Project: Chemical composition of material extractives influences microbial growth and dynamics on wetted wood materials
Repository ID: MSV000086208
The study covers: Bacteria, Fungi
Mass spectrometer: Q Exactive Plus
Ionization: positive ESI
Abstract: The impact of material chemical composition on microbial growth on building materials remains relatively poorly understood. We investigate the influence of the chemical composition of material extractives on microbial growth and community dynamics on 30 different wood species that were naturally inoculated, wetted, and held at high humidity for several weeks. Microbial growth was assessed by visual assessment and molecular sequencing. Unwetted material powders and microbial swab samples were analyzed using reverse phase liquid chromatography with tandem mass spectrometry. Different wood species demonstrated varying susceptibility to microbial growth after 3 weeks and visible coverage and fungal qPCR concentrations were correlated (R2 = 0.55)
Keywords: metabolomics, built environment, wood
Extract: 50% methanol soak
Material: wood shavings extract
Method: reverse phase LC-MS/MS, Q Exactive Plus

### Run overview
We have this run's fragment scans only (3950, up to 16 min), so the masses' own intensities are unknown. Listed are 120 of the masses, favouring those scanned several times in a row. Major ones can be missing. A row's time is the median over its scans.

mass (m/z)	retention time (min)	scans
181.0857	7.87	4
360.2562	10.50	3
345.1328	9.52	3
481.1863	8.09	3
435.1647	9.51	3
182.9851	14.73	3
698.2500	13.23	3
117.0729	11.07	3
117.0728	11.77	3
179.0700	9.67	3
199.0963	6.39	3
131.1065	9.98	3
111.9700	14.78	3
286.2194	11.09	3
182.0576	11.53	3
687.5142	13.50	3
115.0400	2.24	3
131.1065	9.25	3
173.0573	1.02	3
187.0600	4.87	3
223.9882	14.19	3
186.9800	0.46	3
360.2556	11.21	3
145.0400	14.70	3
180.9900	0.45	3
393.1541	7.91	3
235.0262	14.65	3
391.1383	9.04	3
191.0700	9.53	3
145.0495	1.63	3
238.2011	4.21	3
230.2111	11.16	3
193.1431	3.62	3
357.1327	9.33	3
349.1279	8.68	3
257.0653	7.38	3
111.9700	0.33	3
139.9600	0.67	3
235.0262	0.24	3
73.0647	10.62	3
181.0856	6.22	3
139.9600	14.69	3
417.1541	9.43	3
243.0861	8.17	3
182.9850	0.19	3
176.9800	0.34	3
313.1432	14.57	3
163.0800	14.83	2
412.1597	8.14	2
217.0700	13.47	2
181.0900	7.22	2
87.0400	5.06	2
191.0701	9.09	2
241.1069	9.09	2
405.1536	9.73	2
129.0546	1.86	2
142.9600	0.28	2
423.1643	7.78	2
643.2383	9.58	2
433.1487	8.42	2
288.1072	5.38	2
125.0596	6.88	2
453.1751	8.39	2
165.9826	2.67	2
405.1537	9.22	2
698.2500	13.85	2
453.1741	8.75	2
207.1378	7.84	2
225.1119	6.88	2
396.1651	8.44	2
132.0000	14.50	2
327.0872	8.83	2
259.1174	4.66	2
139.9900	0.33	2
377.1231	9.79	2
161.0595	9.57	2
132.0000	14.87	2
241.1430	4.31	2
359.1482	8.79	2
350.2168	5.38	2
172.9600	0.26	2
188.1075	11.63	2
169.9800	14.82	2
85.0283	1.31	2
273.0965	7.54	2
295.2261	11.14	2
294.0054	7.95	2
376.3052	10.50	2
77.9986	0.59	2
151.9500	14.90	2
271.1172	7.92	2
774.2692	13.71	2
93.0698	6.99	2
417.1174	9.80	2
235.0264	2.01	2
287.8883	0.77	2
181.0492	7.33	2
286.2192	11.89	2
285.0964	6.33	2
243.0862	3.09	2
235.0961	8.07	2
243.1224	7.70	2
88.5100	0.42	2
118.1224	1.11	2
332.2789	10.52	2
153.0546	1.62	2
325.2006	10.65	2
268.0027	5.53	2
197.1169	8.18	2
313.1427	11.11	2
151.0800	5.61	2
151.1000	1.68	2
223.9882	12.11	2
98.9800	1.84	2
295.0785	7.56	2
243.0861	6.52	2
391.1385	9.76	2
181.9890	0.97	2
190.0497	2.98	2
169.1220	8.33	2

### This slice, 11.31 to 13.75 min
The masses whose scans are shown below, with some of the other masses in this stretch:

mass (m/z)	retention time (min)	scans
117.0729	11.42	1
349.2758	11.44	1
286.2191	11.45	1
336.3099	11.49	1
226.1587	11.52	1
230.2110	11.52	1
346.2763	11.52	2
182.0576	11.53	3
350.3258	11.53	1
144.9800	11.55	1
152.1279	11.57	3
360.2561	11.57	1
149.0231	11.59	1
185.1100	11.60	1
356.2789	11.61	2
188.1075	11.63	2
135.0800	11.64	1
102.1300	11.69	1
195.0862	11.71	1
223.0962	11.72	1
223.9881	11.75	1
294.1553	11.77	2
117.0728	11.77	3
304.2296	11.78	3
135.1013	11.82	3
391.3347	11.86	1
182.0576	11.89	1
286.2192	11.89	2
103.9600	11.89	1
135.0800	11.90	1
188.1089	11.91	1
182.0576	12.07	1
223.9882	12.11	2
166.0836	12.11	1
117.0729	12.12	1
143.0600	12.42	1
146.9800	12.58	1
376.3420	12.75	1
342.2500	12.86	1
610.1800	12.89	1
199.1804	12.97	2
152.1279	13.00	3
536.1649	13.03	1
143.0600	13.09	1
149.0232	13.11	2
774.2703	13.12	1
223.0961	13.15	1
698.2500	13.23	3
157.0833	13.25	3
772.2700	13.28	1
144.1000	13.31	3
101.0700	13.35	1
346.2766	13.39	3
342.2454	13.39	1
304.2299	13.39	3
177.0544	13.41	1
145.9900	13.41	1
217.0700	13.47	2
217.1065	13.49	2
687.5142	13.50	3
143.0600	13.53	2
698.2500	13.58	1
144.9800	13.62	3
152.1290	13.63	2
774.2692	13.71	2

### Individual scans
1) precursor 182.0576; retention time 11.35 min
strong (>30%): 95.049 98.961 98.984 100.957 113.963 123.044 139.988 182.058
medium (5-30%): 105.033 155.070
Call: Likely inorganic or metal-containing ion. This scan alone may not settle the call. (p = 0.76)

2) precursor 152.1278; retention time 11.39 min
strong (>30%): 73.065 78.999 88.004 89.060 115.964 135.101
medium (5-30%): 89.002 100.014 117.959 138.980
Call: Precursor loses NH3 to 135.101. [M+NH4]+ of C6H14O3; best candidate, uncertain: 2-(2-Ethoxyethoxy)ethanol, CCOCCOCCO. Some main peaks are unassigned, so the spectrum may be mixed.

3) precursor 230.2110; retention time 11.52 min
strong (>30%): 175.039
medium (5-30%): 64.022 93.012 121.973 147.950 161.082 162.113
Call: Best ion formula, uncertain: C13H28NO2+.

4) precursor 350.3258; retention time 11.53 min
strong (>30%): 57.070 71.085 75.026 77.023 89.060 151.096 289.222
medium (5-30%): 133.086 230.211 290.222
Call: Tentatively 2-[2-(2-tridecoxyethoxy)ethoxy]ethanol, CCCCCCCCCCCCCOCCOCCOCCO or a related isomer (C19H40O4, [M+NH4]+). (p = 0.66)

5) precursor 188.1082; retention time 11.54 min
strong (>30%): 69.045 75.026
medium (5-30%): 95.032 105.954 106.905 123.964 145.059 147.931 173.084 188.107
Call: No formula scored well. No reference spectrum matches.

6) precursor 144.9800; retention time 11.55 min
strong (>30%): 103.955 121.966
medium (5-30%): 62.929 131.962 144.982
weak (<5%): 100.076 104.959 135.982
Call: Likely inorganic or metal-containing ion. (p = 0.80)

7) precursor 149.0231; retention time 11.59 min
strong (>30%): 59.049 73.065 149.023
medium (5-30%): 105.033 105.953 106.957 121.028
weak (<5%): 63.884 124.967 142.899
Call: Precursor loses CO to 121.028, CO2 to 105.033. Composition C8H5O3+; not identified further. This scan alone may not settle the call.

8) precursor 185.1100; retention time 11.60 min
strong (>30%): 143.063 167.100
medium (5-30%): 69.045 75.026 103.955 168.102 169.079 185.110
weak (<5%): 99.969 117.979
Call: Precursor loses H2O to 167.100, C3H6 to 143.063. Low-mass fragments fit 69.045 C3H5N2+. No formula scored well. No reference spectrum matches.

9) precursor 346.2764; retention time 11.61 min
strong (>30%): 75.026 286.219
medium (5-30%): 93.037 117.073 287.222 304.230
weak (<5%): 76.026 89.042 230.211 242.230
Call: Precursor loses C3H6 to 304.230. Tentative formulas, best first: C19H40NO2S+, score 0.20. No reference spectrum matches.

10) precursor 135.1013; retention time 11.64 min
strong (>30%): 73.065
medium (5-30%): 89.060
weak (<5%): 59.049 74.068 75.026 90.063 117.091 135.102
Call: Precursor loses C2H6O to 89.060. [M+H]+ of C6H14O3, probably 2-(2-Ethoxyethoxy)ethanol, CCOCCOCCO. (p = 0.80).
Candidates for C6H14O3 [M+H]+, with the chance of each:
2-(2-Ethoxyethoxy)ethanol, CCOCCOCCO, p=80%
other, p=20%

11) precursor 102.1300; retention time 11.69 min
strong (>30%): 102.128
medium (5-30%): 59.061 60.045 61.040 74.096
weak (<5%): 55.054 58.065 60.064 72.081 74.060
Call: Ion C6H16N+, likely [M+H]+ of C6H15N; structure open.

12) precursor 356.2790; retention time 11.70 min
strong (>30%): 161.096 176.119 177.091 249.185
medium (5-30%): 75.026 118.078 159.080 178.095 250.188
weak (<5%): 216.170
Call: [M+NH4]+ of C20H34O4; best candidate, uncertain: 1,4-bis(2-tert-butylperoxypropan-2-yl)benzene, CC(C)(C)OOC(C)(C)c1ccc(C(C)(C)OOC(C)(C)C)cc1. (p = 0.56).
Candidates for C20H34O4 [M+NH4]+, with the chance of each:
1,4-bis(2-tert-butylperoxypropan-2-yl)benzene, CC(C)(C)OOC(C)(C)c1ccc(C(C)(C)OOC(C)(C)C)cc1, p=56%
other, p=44%

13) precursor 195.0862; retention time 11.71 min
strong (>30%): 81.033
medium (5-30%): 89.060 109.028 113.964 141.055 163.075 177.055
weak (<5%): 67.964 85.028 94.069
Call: Tentatively Quebrachitol, COC1C(O)C(O)C(O)C(O)C1O or a related isomer (C7H14O6, [M+H]+). (p = 0.66) Class: Organooxygen compounds.

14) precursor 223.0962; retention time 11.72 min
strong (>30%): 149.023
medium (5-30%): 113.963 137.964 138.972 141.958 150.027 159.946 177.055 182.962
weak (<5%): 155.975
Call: [M+H]+ of C12H14O4; best candidate, uncertain: Diethyl phthalate, CCOC(=O)c1ccccc1C(=O)OCC. (p = 0.58).
Candidates for C12H14O4 [M+H]+, with the chance of each:
Diethyl phthalate, CCOC(=O)c1ccccc1C(=O)OCC, p=58%
other, p=42%

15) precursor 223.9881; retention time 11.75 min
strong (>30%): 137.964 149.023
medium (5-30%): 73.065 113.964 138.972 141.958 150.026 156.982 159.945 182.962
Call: Likely inorganic or metal-containing ion. (p = 0.80)

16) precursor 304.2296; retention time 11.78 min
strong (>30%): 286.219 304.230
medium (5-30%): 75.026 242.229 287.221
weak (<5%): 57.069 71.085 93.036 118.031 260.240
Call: Precursor loses H2O to 286.219. Tentative formulas, best first: C16H34NO2S+, score 0.40. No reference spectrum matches.

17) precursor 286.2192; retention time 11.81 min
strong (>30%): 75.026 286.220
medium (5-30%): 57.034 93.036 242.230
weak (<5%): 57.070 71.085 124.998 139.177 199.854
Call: Precursor loses CO2 to 242.230. Low-mass fragments fit 57.034 C3H5O+. Tentative formulas, best first: C16H32NOS+, score 0.43. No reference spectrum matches.

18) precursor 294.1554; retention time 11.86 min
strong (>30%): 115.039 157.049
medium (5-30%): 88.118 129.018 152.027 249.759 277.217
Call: [M+NH4]+ of C12H20O7, probably Triethyl citrate, CCOC(=O)CC(O)(CC(=O)OCC)C(=O)OCC. (p = 0.85). Class: Carboxylic acids and derivatives.
Candidates for C12H20O7 [M+NH4]+, with the chance of each:
Triethyl citrate, CCOC(=O)CC(O)(CC(=O)OCC)C(=O)OCC, p=85%
other, p=15%

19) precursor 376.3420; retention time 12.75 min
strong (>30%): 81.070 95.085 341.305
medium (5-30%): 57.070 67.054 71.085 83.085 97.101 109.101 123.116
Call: [M+NH4]+ of C21H42O4. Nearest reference: MG 18:0; the fit is partial. Branching and the place of the chain on the backbone are not determined.

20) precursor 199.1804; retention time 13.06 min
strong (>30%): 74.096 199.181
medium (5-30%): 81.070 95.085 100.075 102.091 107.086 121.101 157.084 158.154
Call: Ion C11H23N2O+, likely [M+H]+ of C11H22N2O; structure open. (p = 0.95)

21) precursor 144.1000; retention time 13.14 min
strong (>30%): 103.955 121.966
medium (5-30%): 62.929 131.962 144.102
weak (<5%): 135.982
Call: Likely inorganic or metal-containing ion. (p = 0.80)

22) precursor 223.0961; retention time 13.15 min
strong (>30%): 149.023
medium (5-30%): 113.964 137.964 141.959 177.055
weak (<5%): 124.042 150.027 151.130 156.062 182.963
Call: [M+H]+ of C12H14O4; best candidate, uncertain: Diethyl phthalate, CCOC(=O)c1ccccc1C(=O)OCC. (p = 0.57).
Candidates for C12H14O4 [M+H]+, with the chance of each:
Diethyl phthalate, CCOC(=O)c1ccccc1C(=O)OCC, p=57%
other, p=43%

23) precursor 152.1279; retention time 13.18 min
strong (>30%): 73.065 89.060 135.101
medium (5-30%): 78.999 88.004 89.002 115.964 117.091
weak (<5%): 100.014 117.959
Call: Precursor loses NH3 to 135.101, H2O + NH3 to 117.091. [M+NH4]+ of C6H14O3; best candidate, uncertain: 2-(2-Ethoxyethoxy)ethanol, CCOCCOCCO. (p = 0.57). Class: Organooxygen compounds.
Candidates for C6H14O3 [M+NH4]+, with the chance of each:
2-(2-Ethoxyethoxy)ethanol, CCOCCOCCO, p=57%
other, p=43%

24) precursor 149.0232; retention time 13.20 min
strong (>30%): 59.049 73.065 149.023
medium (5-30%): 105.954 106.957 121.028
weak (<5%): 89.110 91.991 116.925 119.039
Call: Precursor loses CO to 121.028. Best ion formula, uncertain: C8H5O3+. This scan alone may not settle the call. Some main peaks are unassigned, so the spectrum may be mixed.

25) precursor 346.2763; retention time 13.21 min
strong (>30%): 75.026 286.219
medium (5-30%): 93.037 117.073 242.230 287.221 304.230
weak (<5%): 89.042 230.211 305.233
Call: Precursor loses C3H6 to 304.230. Tentative formulas, best first: C19H40NO2S+, score 0.16. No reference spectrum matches.

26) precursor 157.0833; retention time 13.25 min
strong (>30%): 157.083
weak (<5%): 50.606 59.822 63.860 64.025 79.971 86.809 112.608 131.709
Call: Best ion formula, uncertain: C6H14NaO3+. This ion alone may not settle the call.

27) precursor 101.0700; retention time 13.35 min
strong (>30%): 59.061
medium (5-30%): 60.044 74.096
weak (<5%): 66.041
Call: Precursor loses C2H2O to 59.061. Ion C4H9N2O+, likely [M+H]+ of C4H8N2O; structure open. This scan alone may not settle the call. (p = 0.90)

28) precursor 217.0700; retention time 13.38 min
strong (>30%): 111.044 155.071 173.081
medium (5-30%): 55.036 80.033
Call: Precursor loses CO2 to 173.081. Best ion formula, uncertain: C7H14NaO6+. This ion alone may not settle the call.

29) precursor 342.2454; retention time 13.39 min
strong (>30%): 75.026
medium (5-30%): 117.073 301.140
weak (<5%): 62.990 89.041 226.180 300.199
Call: Tentative formulas, best first: C19H36NO2S+, score 0.67. Top candidate: [M+H]+ of C19H35NO2S. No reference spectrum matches.

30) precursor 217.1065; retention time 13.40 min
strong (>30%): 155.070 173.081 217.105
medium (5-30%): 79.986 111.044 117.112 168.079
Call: [M+H]+ of C10H16O5; best candidate, uncertain: Lactone G (AA-DEG), O=C1CCCCC(=O)OCCOCCO1. (p = 0.64).
Candidates, with the chance of each:
Lactone G (AA-DEG), O=C1CCCCC(=O)OCCOCCO1 as [M+H]+, p=64%
bis(2-hydroxyethyl) hexanedioate, O=C(CCCCC(=O)OCCO)OCCO as [M+H-H2O]+, p=7%
6-[2-(2-hydroxyethoxy)ethoxy]-6-oxohexanoic acid, O=C(O)CCCCC(=O)OCCOCCO as [M+H-H2O]+, p=6%
other, p=23%

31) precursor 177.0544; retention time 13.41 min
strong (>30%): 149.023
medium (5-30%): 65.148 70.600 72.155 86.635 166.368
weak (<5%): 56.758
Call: Precursor loses C2H4 to 149.023. Best ion formula, uncertain: C10H9O3+. This scan alone may not settle the call. (p = 0.87).
Candidates for C10H10O4 [M+H-H2O]+, with the chance of each:
Monoethyl phthalate, CCOC(=O)c1ccccc1C(=O)O, p=24%
other, p=76%

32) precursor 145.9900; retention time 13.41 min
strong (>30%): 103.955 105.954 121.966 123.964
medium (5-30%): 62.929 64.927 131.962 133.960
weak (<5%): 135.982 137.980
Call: Likely inorganic or metal-containing ion. (p = 0.80)

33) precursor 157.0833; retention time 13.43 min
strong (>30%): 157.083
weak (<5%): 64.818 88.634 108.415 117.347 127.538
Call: Composition C6H14NaO3+; not identified further. This ion alone may not settle the call.

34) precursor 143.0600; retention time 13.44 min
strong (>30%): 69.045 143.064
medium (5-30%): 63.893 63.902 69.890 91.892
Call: Tentative formulas, best first: C9H7N2+, score 0.46. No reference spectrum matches.

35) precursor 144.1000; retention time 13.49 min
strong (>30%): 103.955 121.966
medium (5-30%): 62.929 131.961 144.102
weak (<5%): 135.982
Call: Likely inorganic or metal-containing ion. (p = 0.80)

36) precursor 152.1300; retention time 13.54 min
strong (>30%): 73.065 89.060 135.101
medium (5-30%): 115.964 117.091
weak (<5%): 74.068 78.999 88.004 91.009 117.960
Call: No formula scored well. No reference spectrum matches.

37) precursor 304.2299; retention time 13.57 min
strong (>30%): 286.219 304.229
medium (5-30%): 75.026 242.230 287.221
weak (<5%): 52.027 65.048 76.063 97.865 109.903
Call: Precursor loses H2O to 286.219. Tentative formulas, best first: C16H34NO2S+, score 0.14. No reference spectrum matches.

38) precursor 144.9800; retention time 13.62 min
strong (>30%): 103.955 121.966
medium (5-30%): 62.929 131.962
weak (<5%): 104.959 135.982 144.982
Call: Likely inorganic or metal-containing ion. (p = 0.80)

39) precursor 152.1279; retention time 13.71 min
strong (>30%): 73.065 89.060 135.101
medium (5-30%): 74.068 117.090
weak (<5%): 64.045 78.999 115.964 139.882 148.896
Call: Precursor loses NH3 to 135.101. [M+NH4]+ of C6H14O3, probably 2-(2-Ethoxyethoxy)ethanol, CCOCCOCCO. (p = 0.80). Class: Organooxygen compounds.
Candidates for C6H14O3 [M+NH4]+, with the chance of each:
2-(2-Ethoxyethoxy)ethanol, CCOCCOCCO, p=80%
other, p=20%

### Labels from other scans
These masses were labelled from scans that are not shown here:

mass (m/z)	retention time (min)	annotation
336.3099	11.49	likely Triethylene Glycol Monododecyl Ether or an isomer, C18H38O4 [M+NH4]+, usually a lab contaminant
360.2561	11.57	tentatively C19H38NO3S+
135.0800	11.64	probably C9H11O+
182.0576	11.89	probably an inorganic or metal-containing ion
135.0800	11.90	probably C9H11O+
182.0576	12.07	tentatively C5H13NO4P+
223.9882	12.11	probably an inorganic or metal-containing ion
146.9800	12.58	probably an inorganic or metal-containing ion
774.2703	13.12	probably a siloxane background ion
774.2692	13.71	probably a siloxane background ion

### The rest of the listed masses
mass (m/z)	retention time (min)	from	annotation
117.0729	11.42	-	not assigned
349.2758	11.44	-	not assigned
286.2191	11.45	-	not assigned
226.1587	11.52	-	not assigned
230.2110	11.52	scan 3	tentatively C13H28NO2+
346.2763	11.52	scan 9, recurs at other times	not assigned (perhaps background, or a peak's tail)
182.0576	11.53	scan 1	probably an inorganic or metal-containing ion
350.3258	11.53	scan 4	tentatively 2-[2-(2-tridecoxyethoxy)ethoxy]ethanol or an isomer, C19H40O4 [M+NH4]+, usually a lab contaminant
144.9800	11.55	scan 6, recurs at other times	probably an inorganic or metal-containing ion (perhaps background, or a peak's tail)
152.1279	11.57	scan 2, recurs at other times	tentatively 2-(2-Ethoxyethoxy)ethanol, C6H14O3 [M+NH4]+ (the spectrum may be mixed), usually a lab contaminant (perhaps background, or a peak's tail)
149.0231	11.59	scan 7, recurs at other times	probably C8H5O3+ (perhaps background, or a peak's tail)
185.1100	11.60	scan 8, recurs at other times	not assigned (perhaps background, or a peak's tail)
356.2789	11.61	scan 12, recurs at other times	tentatively 1,4-bis(2-tert-butylperoxypropan-2-yl)benzene, C20H34O4 [M+NH4]+, usually a lab contaminant (perhaps background, or a peak's tail)
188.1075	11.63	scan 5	not assigned
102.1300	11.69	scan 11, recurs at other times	probably C6H15N [M+H]+ (perhaps background, or a peak's tail)
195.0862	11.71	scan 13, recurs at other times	tentatively Quebrachitol or an isomer, C7H14O6 [M+H]+ (perhaps background, or a peak's tail)
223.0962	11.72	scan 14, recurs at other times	tentatively Diethyl phthalate, C12H14O4 [M+H]+, usually a lab contaminant (perhaps background, or a peak's tail)
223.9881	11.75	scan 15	probably an inorganic or metal-containing ion
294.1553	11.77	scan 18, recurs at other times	likely Triethyl citrate, C12H20O7 [M+NH4]+, usually a lab contaminant (perhaps background, or a peak's tail)
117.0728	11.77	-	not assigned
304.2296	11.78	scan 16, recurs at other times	not assigned (perhaps background, or a peak's tail)
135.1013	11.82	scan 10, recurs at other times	likely 2-(2-Ethoxyethoxy)ethanol, C6H14O3 [M+H]+, usually a lab contaminant (perhaps background, or a peak's tail)
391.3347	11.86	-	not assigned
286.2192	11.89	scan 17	not assigned
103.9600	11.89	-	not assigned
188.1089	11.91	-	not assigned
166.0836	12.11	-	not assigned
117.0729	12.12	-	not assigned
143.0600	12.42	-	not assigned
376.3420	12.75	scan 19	tentatively MG 18:0 or an isomer, C21H42O4 [M+NH4]+
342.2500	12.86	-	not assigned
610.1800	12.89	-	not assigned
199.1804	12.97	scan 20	probably C11H22N2O [M+H]+
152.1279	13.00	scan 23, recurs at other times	tentatively 2-(2-Ethoxyethoxy)ethanol, C6H14O3 [M+NH4]+, usually a lab contaminant (perhaps background, or a peak's tail)
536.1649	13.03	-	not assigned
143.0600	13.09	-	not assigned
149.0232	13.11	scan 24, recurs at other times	tentatively C8H5O3+ (the spectrum may be mixed) (perhaps background, or a peak's tail)
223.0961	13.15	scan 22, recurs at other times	tentatively Diethyl phthalate, C12H14O4 [M+H]+, usually a lab contaminant (perhaps background, or a peak's tail)
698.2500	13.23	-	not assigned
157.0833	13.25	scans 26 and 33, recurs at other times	tentatively C6H14NaO3+ (perhaps background, or a peak's tail)
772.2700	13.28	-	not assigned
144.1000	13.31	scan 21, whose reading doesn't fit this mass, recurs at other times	not assigned (perhaps background, or a peak's tail)
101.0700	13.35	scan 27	probably C4H8N2O [M+H]+
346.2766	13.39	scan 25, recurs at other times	not assigned (perhaps background, or a peak's tail)
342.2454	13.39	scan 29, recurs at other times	not assigned (perhaps background, or a peak's tail)
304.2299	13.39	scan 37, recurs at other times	not assigned (perhaps background, or a peak's tail)
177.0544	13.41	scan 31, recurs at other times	tentatively C10H9O3+ (perhaps background, or a peak's tail)
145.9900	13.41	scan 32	probably an inorganic or metal-containing ion
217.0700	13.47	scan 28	tentatively C7H14NaO6+
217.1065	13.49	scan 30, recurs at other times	tentatively Lactone G (AA-DEG), C10H16O5 [M+H]+, usually a lab contaminant (perhaps background, or a peak's tail)
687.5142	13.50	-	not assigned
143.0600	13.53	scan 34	not assigned
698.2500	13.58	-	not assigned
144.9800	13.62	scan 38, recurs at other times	probably an inorganic or metal-containing ion (perhaps background, or a peak's tail)
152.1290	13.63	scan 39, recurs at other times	likely 2-(2-Ethoxyethoxy)ethanol, C6H14O3 [M+NH4]+, usually a lab contaminant (perhaps background, or a peak's tail)